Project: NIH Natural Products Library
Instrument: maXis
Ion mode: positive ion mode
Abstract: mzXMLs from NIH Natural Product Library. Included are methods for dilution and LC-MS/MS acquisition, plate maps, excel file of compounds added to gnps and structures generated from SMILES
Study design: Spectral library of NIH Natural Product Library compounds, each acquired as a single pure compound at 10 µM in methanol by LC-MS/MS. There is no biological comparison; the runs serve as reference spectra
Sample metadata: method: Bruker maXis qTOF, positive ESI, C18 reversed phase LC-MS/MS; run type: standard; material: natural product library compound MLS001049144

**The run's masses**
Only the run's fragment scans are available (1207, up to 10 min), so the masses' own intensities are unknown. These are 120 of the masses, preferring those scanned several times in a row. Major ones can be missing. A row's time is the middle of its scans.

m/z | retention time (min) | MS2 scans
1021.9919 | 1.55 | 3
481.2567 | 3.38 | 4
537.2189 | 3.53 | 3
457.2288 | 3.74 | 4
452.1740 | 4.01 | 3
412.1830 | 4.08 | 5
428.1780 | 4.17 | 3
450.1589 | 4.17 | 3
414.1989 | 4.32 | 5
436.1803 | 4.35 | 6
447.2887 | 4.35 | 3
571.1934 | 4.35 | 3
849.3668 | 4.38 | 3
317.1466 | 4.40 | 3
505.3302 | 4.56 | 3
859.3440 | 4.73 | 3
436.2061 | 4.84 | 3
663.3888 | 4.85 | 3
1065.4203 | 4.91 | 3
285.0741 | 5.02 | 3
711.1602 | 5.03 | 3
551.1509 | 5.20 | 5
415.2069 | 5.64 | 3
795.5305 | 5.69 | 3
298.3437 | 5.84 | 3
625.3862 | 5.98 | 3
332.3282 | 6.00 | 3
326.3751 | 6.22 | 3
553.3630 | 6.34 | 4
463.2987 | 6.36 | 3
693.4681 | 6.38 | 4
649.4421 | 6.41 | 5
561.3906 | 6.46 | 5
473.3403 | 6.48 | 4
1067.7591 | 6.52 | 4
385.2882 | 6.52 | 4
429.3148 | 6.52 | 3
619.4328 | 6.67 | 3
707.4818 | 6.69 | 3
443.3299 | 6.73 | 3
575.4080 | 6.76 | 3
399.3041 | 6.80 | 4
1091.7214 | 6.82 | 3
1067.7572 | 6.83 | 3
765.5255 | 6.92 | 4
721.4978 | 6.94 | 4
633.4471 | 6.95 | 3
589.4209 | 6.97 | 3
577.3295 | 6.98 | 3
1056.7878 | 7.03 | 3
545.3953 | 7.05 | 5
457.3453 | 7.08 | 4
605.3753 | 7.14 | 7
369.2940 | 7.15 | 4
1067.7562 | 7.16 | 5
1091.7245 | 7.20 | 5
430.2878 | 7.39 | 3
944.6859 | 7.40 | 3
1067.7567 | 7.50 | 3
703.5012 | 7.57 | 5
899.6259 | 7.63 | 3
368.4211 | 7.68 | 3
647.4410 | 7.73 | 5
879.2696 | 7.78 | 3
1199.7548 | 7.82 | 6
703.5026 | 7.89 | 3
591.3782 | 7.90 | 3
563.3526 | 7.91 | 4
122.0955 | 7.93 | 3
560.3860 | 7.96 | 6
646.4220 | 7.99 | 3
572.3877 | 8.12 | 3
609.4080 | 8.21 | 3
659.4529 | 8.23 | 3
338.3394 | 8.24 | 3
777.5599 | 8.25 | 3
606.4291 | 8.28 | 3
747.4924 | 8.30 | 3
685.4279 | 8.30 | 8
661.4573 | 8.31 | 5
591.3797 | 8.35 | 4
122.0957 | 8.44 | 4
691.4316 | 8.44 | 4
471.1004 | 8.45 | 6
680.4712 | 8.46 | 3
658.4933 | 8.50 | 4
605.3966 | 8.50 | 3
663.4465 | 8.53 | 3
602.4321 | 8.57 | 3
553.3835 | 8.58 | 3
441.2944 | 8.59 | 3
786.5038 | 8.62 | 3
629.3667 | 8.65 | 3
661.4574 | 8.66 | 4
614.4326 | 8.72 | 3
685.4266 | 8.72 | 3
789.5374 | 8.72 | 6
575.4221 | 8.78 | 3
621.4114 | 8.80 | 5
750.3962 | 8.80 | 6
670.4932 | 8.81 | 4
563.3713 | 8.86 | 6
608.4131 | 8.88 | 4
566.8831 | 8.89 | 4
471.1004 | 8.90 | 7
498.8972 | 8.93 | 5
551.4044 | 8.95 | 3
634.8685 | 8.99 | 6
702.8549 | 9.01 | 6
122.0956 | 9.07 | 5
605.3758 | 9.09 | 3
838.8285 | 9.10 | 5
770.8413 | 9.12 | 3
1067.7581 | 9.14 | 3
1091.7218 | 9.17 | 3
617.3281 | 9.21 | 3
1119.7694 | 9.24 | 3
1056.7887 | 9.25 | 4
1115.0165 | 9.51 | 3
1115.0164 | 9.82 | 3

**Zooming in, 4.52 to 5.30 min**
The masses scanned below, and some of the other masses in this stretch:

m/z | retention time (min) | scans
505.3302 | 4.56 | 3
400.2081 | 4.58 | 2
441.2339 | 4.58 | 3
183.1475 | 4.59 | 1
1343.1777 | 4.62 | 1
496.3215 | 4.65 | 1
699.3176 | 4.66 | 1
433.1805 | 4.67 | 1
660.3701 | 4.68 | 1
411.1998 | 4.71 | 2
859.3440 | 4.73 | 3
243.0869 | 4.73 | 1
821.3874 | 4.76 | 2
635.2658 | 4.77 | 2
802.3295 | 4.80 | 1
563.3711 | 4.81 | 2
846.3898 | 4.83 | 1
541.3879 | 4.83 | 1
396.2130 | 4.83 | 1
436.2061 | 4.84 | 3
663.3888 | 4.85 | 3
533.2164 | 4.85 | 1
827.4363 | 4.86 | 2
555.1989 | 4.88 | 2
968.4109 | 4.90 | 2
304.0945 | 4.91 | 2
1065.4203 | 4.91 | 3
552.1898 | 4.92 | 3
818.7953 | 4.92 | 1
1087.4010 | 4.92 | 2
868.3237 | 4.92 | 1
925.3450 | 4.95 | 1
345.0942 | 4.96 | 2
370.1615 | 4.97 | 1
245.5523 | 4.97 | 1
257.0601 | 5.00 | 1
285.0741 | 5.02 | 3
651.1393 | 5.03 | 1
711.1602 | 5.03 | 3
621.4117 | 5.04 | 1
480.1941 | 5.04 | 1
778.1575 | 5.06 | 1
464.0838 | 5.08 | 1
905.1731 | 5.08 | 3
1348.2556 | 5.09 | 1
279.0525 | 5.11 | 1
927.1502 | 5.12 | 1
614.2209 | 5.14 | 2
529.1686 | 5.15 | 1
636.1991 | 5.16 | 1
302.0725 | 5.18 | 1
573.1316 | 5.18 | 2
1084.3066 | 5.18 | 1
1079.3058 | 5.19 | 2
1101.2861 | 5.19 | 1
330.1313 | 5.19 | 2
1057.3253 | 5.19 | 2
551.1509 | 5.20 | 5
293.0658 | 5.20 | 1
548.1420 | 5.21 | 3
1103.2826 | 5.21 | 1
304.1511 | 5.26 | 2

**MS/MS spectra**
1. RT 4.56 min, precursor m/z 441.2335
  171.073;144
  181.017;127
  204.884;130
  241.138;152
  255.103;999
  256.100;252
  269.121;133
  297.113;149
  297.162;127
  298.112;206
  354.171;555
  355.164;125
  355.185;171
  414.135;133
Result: Tentatively Cc1oc2c(C)c3oc(=O)c(CCC(=O)NCCCN4CCOCC4)c(C)c3cc2c1C (C25H32N2O5, [M+H]+). Confidence 0.52. Class: Coumarins and derivatives.
Structure candidates for C25H32N2O5 [M+H]+, most likely first:
Cc1oc2c(C)c3oc(=O)c(CCC(=O)NCCCN4CCOCC4)c(C)c3cc2c1C, p=0.52
something else, p=0.48
Peak assignments:
255.103 = C16H15O3+
256.100 = C15H14NO3+
269.121 = C17H17O3+
297.113 = C18H17O4+
298.112 = C17H16NO4+
354.171 = C21H24NO4+ loss of C4H9NO
355.164 = C20H23N2O4+ loss of C5H10O
355.185 = C24H23N2O+

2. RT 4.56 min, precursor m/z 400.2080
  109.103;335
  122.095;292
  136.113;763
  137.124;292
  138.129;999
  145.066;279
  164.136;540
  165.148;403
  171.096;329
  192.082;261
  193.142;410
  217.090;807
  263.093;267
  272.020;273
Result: Tentatively Cc1cc(=O)oc2c(C)c(OC(C)C(=O)N3CCC4(O)CCCCC4C3)ccc12 or a related isomer (C23H29NO5, [M+H]+). Confidence 0.61. Class: Coumarins and derivatives.
Structure candidates for C23H29NO5 [M+H]+, most likely first:
Cc1cc(=O)oc2c(C)c(OC(C)C(=O)N3CCC4(O)CCCCC4C3)ccc12, p=0.42
CCc1cc(=O)oc2cc(OC(C)C(=O)N3CCC4(O)CCCCC4C3)ccc12, p=0.04
something else, p=0.54
Peak assignments:
109.103 = C8H13+
122.095 = C8H12N+
136.113 = C9H14N+
138.129 = C9H16N+
145.066 = C10H9O+
192.082 = C14H10N+
193.142 = C9H21O4+
263.093 = C14H15O5+

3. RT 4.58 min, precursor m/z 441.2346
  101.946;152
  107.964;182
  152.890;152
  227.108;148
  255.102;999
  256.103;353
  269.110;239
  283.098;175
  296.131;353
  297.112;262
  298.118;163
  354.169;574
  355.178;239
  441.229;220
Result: [M+H]+ of C25H32N2O5, probably Cc1oc2c(C)c3oc(=O)c(CCC(=O)NCCCN4CCOCC4)c(C)c3cc2c1C. Confidence 0.82. Class: Coumarins and derivatives.
Structure candidates for C25H32N2O5 [M+H]+, most likely first:
Cc1oc2c(C)c3oc(=O)c(CCC(=O)NCCCN4CCOCC4)c(C)c3cc2c1C, p=0.82
something else, p=0.18
Peak assignments:
227.108 = C15H15O2+
255.102 = C16H15O3+
283.098 = C17H15O4+
296.131 = C18H18NO3+
297.112 = C18H17O4+
354.169 = C21H24NO4+ loss of C4H9NO

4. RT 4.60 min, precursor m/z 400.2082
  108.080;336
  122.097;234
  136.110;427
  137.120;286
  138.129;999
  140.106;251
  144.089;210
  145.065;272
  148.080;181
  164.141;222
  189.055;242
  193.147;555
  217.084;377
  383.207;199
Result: C23H30NO5+; most likely C23H29NO5 as [M+H]+. No structure assigned. Confidence 0.84. Class: Coumarins and derivatives.
Peak assignments:
108.080 = C7H10N+
122.097 = C8H12N+
138.129 = C9H16N+
140.106 = C8H14NO+
145.065 = C10H9O+
189.055 = C11H9O3+
217.084 = C13H13O3+

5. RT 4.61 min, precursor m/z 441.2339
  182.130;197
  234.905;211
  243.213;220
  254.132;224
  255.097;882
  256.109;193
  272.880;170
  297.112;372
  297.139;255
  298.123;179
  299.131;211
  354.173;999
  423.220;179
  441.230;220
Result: Tentatively Cc1oc2c(C)c3oc(=O)c(CCC(=O)NCCCN4CCOCC4)c(C)c3cc2c1C (C25H32N2O5, [M+H]+). Confidence 0.58.
Structure candidates for C25H32N2O5 [M+H]+, most likely first:
Cc1oc2c(C)c3oc(=O)c(CCC(=O)NCCCN4CCOCC4)c(C)c3cc2c1C, p=0.58
something else, p=0.42
Peak assignments:
243.213 = C18H27+
255.097 = C11H15N2O5+
297.112 = C18H17O4+
299.131 = C18H19O4+
354.173 = C21H24NO4+ loss of C4H9NO

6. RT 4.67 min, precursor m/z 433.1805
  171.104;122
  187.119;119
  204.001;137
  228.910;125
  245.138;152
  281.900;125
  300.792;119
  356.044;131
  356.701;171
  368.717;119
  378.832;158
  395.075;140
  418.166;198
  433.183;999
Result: Tentatively CC(C(=O)NCC1CCCO1)N1C(=O)N2CCc3c([nH]c4ccccc34)C2(C)C1=O or a related isomer (C22H26N4O4, [M+Na]+). Confidence 0.69. Class: Carboxylic acids and derivatives. This ion alone may not settle the call.
Peak assignments:
171.104 = C9H15O3+
433.183 = C22H26N4NaO4+ (precursor)

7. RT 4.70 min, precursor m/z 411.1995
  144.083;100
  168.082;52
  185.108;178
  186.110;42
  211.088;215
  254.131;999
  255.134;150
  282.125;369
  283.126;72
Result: Appears at about the same time as scan 6, and the two masses fit one molecule, C22H26N4O4, as [M+Na]+ there and [M+H]+ here. C22H26N4O4, [M+H]+, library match (level 2). SMILES CC(C(=O)NCC1CCCO1)N1C(=O)N2CCc3c([nH]c4ccccc34)C2(C)C1=O. Belongs to Carboxylic acids and derivatives.
Peak assignments:
168.082 = C12H10N+
185.108 = C12H13N2+
211.088 = C13H11N2O+
254.131 = C15H16N3O+

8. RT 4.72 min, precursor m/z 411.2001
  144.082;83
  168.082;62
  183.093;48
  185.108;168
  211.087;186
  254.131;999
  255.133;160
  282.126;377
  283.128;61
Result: Elutes with scan 6, and together they fit one molecule, C22H26N4O4, as [M+Na]+ there and [M+H]+ here. [M+H]+ of C22H26N4O4; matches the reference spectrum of CC(C(=O)NCC1CCCO1)N1C(=O)N2CCc3c([nH]c4ccccc34)C2(C)C1=O. Class: Organic acids and derivatives > Carboxylic acids and derivatives.
Peak assignments:
144.082 = C10H10N+
168.082 = C12H10N+
183.093 = C12H11N2+
185.108 = C12H13N2+
211.087 = C13H11N2O+
254.131 = C15H16N3O+

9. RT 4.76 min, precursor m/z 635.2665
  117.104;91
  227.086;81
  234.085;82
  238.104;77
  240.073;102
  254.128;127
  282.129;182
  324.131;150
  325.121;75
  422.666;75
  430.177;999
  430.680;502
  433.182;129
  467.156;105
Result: By mass alone: 117.104 C5H13N2O+. Formula: undetermined. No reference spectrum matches.

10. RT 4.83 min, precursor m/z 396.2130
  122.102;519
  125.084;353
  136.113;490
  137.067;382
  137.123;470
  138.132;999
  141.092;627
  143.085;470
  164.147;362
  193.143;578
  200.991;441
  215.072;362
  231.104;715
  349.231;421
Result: Tentative composition C24H30NO4+. Much of the strong signal is not assigned to this ion.

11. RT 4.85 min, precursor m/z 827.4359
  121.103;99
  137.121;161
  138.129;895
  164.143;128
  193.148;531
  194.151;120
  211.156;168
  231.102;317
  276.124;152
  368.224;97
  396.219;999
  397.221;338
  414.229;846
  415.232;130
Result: By mass alone: 138.129 C9H16N+, 121.103 C9H13+. Formula: undetermined. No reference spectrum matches.

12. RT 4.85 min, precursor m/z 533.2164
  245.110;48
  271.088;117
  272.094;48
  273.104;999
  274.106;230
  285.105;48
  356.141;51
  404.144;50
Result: Tentatively CSCCC(NC(=O)C1Cc2c([nH]c3ccccc23)C2c3ccccc3C(=O)N12)C(=O)NCC1CCCO1 or a related isomer (C29H32N4O4S, [M+H]+). Confidence 0.54. Class: Carboxylic acids and derivatives.

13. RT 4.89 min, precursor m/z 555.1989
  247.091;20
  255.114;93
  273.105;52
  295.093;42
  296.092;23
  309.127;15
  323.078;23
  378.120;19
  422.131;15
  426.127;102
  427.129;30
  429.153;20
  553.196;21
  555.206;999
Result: Comes out with scan 12, and together they fit one molecule, C29H32N4O4S, as [M+H]+ there and [M+Na]+ here. Tentatively CSCCC(NC(=O)C1Cc2c([nH]c3ccccc23)C2c3ccccc3C(=O)N12)C(=O)NCC1CCCO1 or a related isomer (C29H32N4O4S, [M+Na]+). This ion alone may not settle the call. Confidence 0.60.
Peak assignments:
247.091 = C13H15N2OS+
555.206 = C29H32N4NaO4S+ (precursor)

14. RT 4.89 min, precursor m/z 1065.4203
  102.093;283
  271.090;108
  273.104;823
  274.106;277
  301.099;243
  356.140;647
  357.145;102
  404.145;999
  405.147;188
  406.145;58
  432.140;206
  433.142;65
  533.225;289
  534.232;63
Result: Appears at about the same time as scan 12, and the two masses fit one molecule, C29H32N4O4S, as [M+H]+ there and [2M+H]+ here. [2M+H]+ of C29H32N4O4S; probably CSCCC(NC(=O)C1Cc2c([nH]c3ccccc23)C2c3ccccc3C(=O)N12)C(=O)NCC1CCCO1 or a near isomer. This ion alone may not settle the call. Confidence 0.74.
Peak assignments:
102.093 = C5H12NO+

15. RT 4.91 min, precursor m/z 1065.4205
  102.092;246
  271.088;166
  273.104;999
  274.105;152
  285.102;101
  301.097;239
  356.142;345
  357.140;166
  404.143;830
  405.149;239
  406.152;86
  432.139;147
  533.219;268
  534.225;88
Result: Comes out with scan 12, and together they fit one molecule, C29H32N4O4S, as [M+H]+ there and [2M+H]+ here. [2M+H]+ of C29H32N4O4S; probably CSCCC(NC(=O)C1Cc2c([nH]c3ccccc23)C2c3ccccc3C(=O)N12)C(=O)NCC1CCCO1 or a near isomer. This ion alone may not settle the call. Confidence 0.75.
Peak assignments:
102.092 = C5H12NO+

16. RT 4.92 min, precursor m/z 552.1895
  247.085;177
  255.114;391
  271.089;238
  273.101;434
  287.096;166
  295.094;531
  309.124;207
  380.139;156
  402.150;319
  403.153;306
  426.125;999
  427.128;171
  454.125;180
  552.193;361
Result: Candidate ion formulas, none certain: C22H34NO15+ 0.28. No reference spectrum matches.

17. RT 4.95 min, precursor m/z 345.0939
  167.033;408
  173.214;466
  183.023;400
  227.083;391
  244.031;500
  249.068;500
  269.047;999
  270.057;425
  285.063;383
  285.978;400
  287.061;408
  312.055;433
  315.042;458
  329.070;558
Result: Tentative composition C18H17O7+. Much of the strong signal is not assigned to this ion.

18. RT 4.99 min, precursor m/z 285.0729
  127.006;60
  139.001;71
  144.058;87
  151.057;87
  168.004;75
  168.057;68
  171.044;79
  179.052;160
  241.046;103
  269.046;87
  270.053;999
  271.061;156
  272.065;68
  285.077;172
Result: [M+H]+ of C16H12O5; probably wogonin, COc1c(O)cc(O)c2c(=O)cc(-c3ccccc3)oc12 or a near isomer. Confidence 0.78. Class: Flavonoids.
Structure candidates for C16H12O5 [M+H]+, most likely first:
wogonin, COc1c(O)cc(O)c2c(=O)cc(-c3ccccc3)oc12, p=0.26
Isowogonin, COc1cc(O)c2c(=O)cc(-c3ccccc3)oc2c1O, p=0.06
Oroxylin A, COc1c(O)cc2oc(-c3ccccc3)cc(=O)c2c1O, p=0.05
Negletein, COc1cc2oc(-c3ccccc3)cc(=O)c2c(O)c1O, p=0.03
something else, p=0.60
Peak assignments:
171.044 = C11H7O2+
269.046 = C15H9O5+ loss of CH4
271.061 = C15H11O5+ loss of CH2
285.077 = C16H13O5+ (precursor)

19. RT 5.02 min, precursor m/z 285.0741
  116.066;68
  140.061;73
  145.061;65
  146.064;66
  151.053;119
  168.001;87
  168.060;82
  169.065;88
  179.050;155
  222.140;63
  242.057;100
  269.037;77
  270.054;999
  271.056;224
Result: Tentatively wogonin, COc1c(O)cc(O)c2c(=O)cc(-c3ccccc3)oc12 or a related isomer (C16H12O5, [M+H]+). Confidence 0.56. Class: Flavonoids.
Structure candidates for C16H12O5 [M+H]+, most likely first:
wogonin, COc1c(O)cc(O)c2c(=O)cc(-c3ccccc3)oc12, p=0.26
7-methoxy-6,8-dihydroxyflavone, COc1c(O)cc2c(=O)cc(-c3ccccc3)oc2c1O, p=0.11
Oroxylin A, COc1c(O)cc2oc(-c3ccccc3)cc(=O)c2c1O, p=0.06
something else, p=0.57
Peak assignments:
151.053 = C12H7+
169.065 = C12H9O+
179.050 = C13H7O+

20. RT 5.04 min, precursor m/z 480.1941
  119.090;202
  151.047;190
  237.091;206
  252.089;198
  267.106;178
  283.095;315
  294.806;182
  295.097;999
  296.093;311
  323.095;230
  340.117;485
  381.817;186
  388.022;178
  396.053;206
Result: Candidate ion formulas, none certain: C26H30N3O4S+ 0.09. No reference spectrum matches.

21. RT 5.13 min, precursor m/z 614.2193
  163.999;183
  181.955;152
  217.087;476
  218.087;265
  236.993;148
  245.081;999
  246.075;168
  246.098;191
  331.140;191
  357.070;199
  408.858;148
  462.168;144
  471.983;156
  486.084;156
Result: Candidate ion formulas, none certain: C31H36NO12+ 0.14. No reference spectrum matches.

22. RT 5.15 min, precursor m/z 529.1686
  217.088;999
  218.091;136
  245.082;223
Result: [M+H]+ of C27H29ClN2O7; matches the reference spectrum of CCC(NC(=O)Cc1c(C)c2ccc(OC)c(C)c2oc1=O)C(=O)NC(Cc1ccc(Cl)cc1)C(=O)O. (Organic acids and derivatives > Carboxylic acids and derivatives).
Peak assignments:
217.088 = C13H13O3+

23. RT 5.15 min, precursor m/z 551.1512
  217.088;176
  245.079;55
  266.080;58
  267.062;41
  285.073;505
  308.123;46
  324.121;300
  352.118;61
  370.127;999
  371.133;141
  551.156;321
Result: Appears at about the same time as scan 22, and the two masses fit one molecule, C27H29ClN2O7, as [M+H]+ there and [M+Na]+ here. From this scan alone: Candidate ion formulas, none certain: C24H27N2O13+ 0.11. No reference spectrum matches.

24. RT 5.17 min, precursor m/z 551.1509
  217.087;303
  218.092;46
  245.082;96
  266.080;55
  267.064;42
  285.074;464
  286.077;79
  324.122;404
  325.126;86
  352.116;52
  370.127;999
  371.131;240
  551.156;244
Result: Comes out with scan 22, and together they fit one molecule, C27H29ClN2O7, as [M+H]+ there and [M+Na]+ here. Tentatively CCC(NC(=O)Cc1c(C)c2ccc(OC)c(C)c2oc1=O)C(=O)NC(Cc1ccc(Cl)cc1)C(=O)O or a related isomer (C27H29ClN2O7, [M+Na]+). This ion alone may not settle the call. Confidence 0.53.
Peak assignments:
217.087 = C13H13O3+
551.156 = C27H29ClN2NaO7+ (precursor)

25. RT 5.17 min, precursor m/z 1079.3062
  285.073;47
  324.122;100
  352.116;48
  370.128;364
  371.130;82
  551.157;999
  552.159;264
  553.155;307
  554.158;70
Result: Elutes with scan 22, and together they fit one molecule, C27H29ClN2O7, as [M+H]+ there and [2M+Na]+ here. That would make the ion C54H58Cl2N4NaO14+.

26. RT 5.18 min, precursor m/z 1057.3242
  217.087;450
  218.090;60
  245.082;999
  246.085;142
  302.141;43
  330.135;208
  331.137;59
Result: Comes out with scan 22, and together they fit one molecule, C27H29ClN2O7, as [M+H]+ there and [2M+H]+ here. [2M+H]+ of C27H29ClN2O7; probably CCC(NC(=O)Cc1c(C)c2ccc(OC)c(C)c2oc1=O)C(=O)NC(Cc1ccc(Cl)cc1)C(=O)O or a near isomer. This ion alone may not settle the call. Confidence 0.74.

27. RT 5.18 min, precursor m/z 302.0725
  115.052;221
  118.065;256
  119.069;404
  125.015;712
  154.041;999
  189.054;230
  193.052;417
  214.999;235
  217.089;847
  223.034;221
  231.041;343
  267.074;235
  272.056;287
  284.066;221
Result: Losses from the precursor: H2O to 284.066. By mass alone: 119.069 C5H11O3+. Formula: undetermined. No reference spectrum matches.

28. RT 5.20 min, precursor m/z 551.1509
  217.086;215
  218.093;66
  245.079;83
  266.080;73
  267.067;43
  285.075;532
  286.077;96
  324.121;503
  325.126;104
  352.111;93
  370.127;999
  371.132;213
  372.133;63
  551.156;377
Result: Comes out with scan 22, and the two masses fit one molecule, C27H29ClN2O7, as [M+H]+ there and [M+Na]+ here. From this scan alone: Candidate ion formulas, none certain: C24H27N2O13+ 0.13. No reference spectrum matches.

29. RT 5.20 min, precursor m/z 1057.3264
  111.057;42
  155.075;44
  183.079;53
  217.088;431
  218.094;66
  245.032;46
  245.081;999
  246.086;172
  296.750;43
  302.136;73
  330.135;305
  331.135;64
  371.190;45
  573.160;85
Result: Appears at about the same time as scan 22, and together they fit one molecule, C27H29ClN2O7, as [M+H]+ there and [2M+H]+ here. [2M+H]+ of C27H29ClN2O7; probably CCC(NC(=O)Cc1c(C)c2ccc(OC)c(C)c2oc1=O)C(=O)NC(Cc1ccc(Cl)cc1)C(=O)O or a near isomer. This ion alone may not settle the call. Confidence 0.74.
Peak assignments:
111.057 = C5H7N2O+

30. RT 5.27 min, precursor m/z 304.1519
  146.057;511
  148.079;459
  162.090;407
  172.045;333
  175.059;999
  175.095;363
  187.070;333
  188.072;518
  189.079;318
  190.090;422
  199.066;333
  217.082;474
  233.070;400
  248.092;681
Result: Tentative composition C17H22NO4+. Much of the strong signal is not assigned to this ion.

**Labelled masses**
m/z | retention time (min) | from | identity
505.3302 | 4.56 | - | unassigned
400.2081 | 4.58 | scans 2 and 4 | tentatively Cc1cc(=O)oc2c(C)c(OC(C)C(=O)N3CCC4(O)CCCCC4C3)ccc12 or an isomer, C23H29NO5 [M+H]+
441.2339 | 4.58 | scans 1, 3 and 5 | likely Cc1oc2c(C)c3oc(=O)c(CCC(=O)NCCCN4CCOCC4)c(C)c3cc2c1C, C25H32N2O5 [M+H]+
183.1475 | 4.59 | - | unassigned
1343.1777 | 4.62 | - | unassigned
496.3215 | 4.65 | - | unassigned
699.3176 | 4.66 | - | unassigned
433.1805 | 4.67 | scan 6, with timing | probably [M+Na]+ of the molecule that gives 411.1998 (C22H26N4O4)
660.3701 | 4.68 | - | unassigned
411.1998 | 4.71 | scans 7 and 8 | putatively CC(C(=O)NCC1CCCO1)N1C(=O)N2CCc3c([nH]c4ccccc34)C2(C)C1=O, C22H26N4O4 [M+H]+
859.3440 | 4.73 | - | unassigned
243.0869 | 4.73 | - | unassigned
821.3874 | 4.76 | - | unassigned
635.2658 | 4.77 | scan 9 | unassigned
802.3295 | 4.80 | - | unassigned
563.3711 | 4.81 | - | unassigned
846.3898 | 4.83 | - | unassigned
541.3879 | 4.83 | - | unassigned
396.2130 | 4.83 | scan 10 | tentatively C24H30NO4+ (the spectrum may be mixed)
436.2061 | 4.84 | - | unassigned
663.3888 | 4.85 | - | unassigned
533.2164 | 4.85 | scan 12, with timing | probably [M+H]+ of the molecule that gives 1065.4203 (C29H32N4O4S)
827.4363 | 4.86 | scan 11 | unassigned
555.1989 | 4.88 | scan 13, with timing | probably [M+Na]+ of the molecule that gives 1065.4203 (C29H32N4O4S)
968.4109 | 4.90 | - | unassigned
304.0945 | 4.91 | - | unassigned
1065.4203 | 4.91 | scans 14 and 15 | likely CSCCC(NC(=O)C1Cc2c([nH]c3ccccc23)C2c3ccccc3C(=O)N12)C(=O)NCC1CCCO1 or an isomer, C29H32N4O4S [2M+H]+
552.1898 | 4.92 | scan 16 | unassigned
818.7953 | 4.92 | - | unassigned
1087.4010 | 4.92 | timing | probably [2M+Na]+ of the molecule that gives 1065.4203 (C29H32N4O4S)
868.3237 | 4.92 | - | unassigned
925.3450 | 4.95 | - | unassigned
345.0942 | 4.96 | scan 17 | tentatively C18H17O7+ (the spectrum may be mixed)
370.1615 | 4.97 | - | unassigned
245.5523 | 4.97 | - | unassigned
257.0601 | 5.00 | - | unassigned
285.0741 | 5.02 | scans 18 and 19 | likely wogonin or an isomer, C16H12O5 [M+H]+
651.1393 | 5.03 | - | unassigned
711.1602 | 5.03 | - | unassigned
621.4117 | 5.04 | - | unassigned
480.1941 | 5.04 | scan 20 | unassigned
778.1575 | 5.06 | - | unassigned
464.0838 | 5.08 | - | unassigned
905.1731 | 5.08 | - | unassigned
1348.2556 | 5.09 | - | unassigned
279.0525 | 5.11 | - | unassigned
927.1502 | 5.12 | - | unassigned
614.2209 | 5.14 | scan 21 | unassigned
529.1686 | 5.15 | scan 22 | putatively CCC(NC(=O)Cc1c(C)c2ccc(OC)c(C)c2oc1=O)C(=O)NC(Cc1ccc(Cl)cc1)C(=O)O, C27H29ClN2O7 [M+H]+
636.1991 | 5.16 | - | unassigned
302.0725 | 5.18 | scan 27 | unassigned
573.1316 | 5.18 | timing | probably [M+2Na-H]+ of the molecule that gives 529.1686 (C27H29ClN2O7)
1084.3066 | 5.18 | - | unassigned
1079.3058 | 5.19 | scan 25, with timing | probably [2M+Na]+ of the molecule that gives 529.1686 (C27H29ClN2O7)
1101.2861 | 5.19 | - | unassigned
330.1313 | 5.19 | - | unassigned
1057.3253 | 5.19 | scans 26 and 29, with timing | probably [2M+H]+ of the molecule that gives 529.1686 (C27H29ClN2O7)
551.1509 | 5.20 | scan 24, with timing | probably [M+Na]+ of the molecule that gives 529.1686 (C27H29ClN2O7)
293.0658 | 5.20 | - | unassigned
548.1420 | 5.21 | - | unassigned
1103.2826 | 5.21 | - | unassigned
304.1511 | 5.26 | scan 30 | tentatively C17H22NO4+ (the spectrum may be mixed)

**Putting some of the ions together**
- At 4.71 min, 2 masses probably come from one molecule, putatively CC(C(=O)NCC1CCCO1)N1C(=O)N2CCc3c([nH]c4ccccc34)C2(C)C1=O (C22H26N4O4): 411.1998 [M+H]+ and 433.1805 [M+Na]+.
- At 4.91 min, 4 masses probably come from one molecule, likely CSCCC(NC(=O)C1Cc2c([nH]c3ccccc23)C2c3ccccc3C(=O)N12)C(=O)NCC1CCCO1 or an isomer (C29H32N4O4S): 1065.4203 [2M+H]+, 533.2164 [M+H]+, 555.1989 [M+Na]+ and 1087.4010 [2M+Na]+.
- At 5.15 min, 5 masses probably come from one molecule, putatively CCC(NC(=O)Cc1c(C)c2ccc(OC)c(C)c2oc1=O)C(=O)NC(Cc1ccc(Cl)cc1)C(=O)O (C27H29ClN2O7): 529.1686 [M+H]+, 551.1509 [M+Na]+, 573.1316 [M+2Na-H]+, 1057.3253 [2M+H]+ and 1079.3058 [2M+Na]+.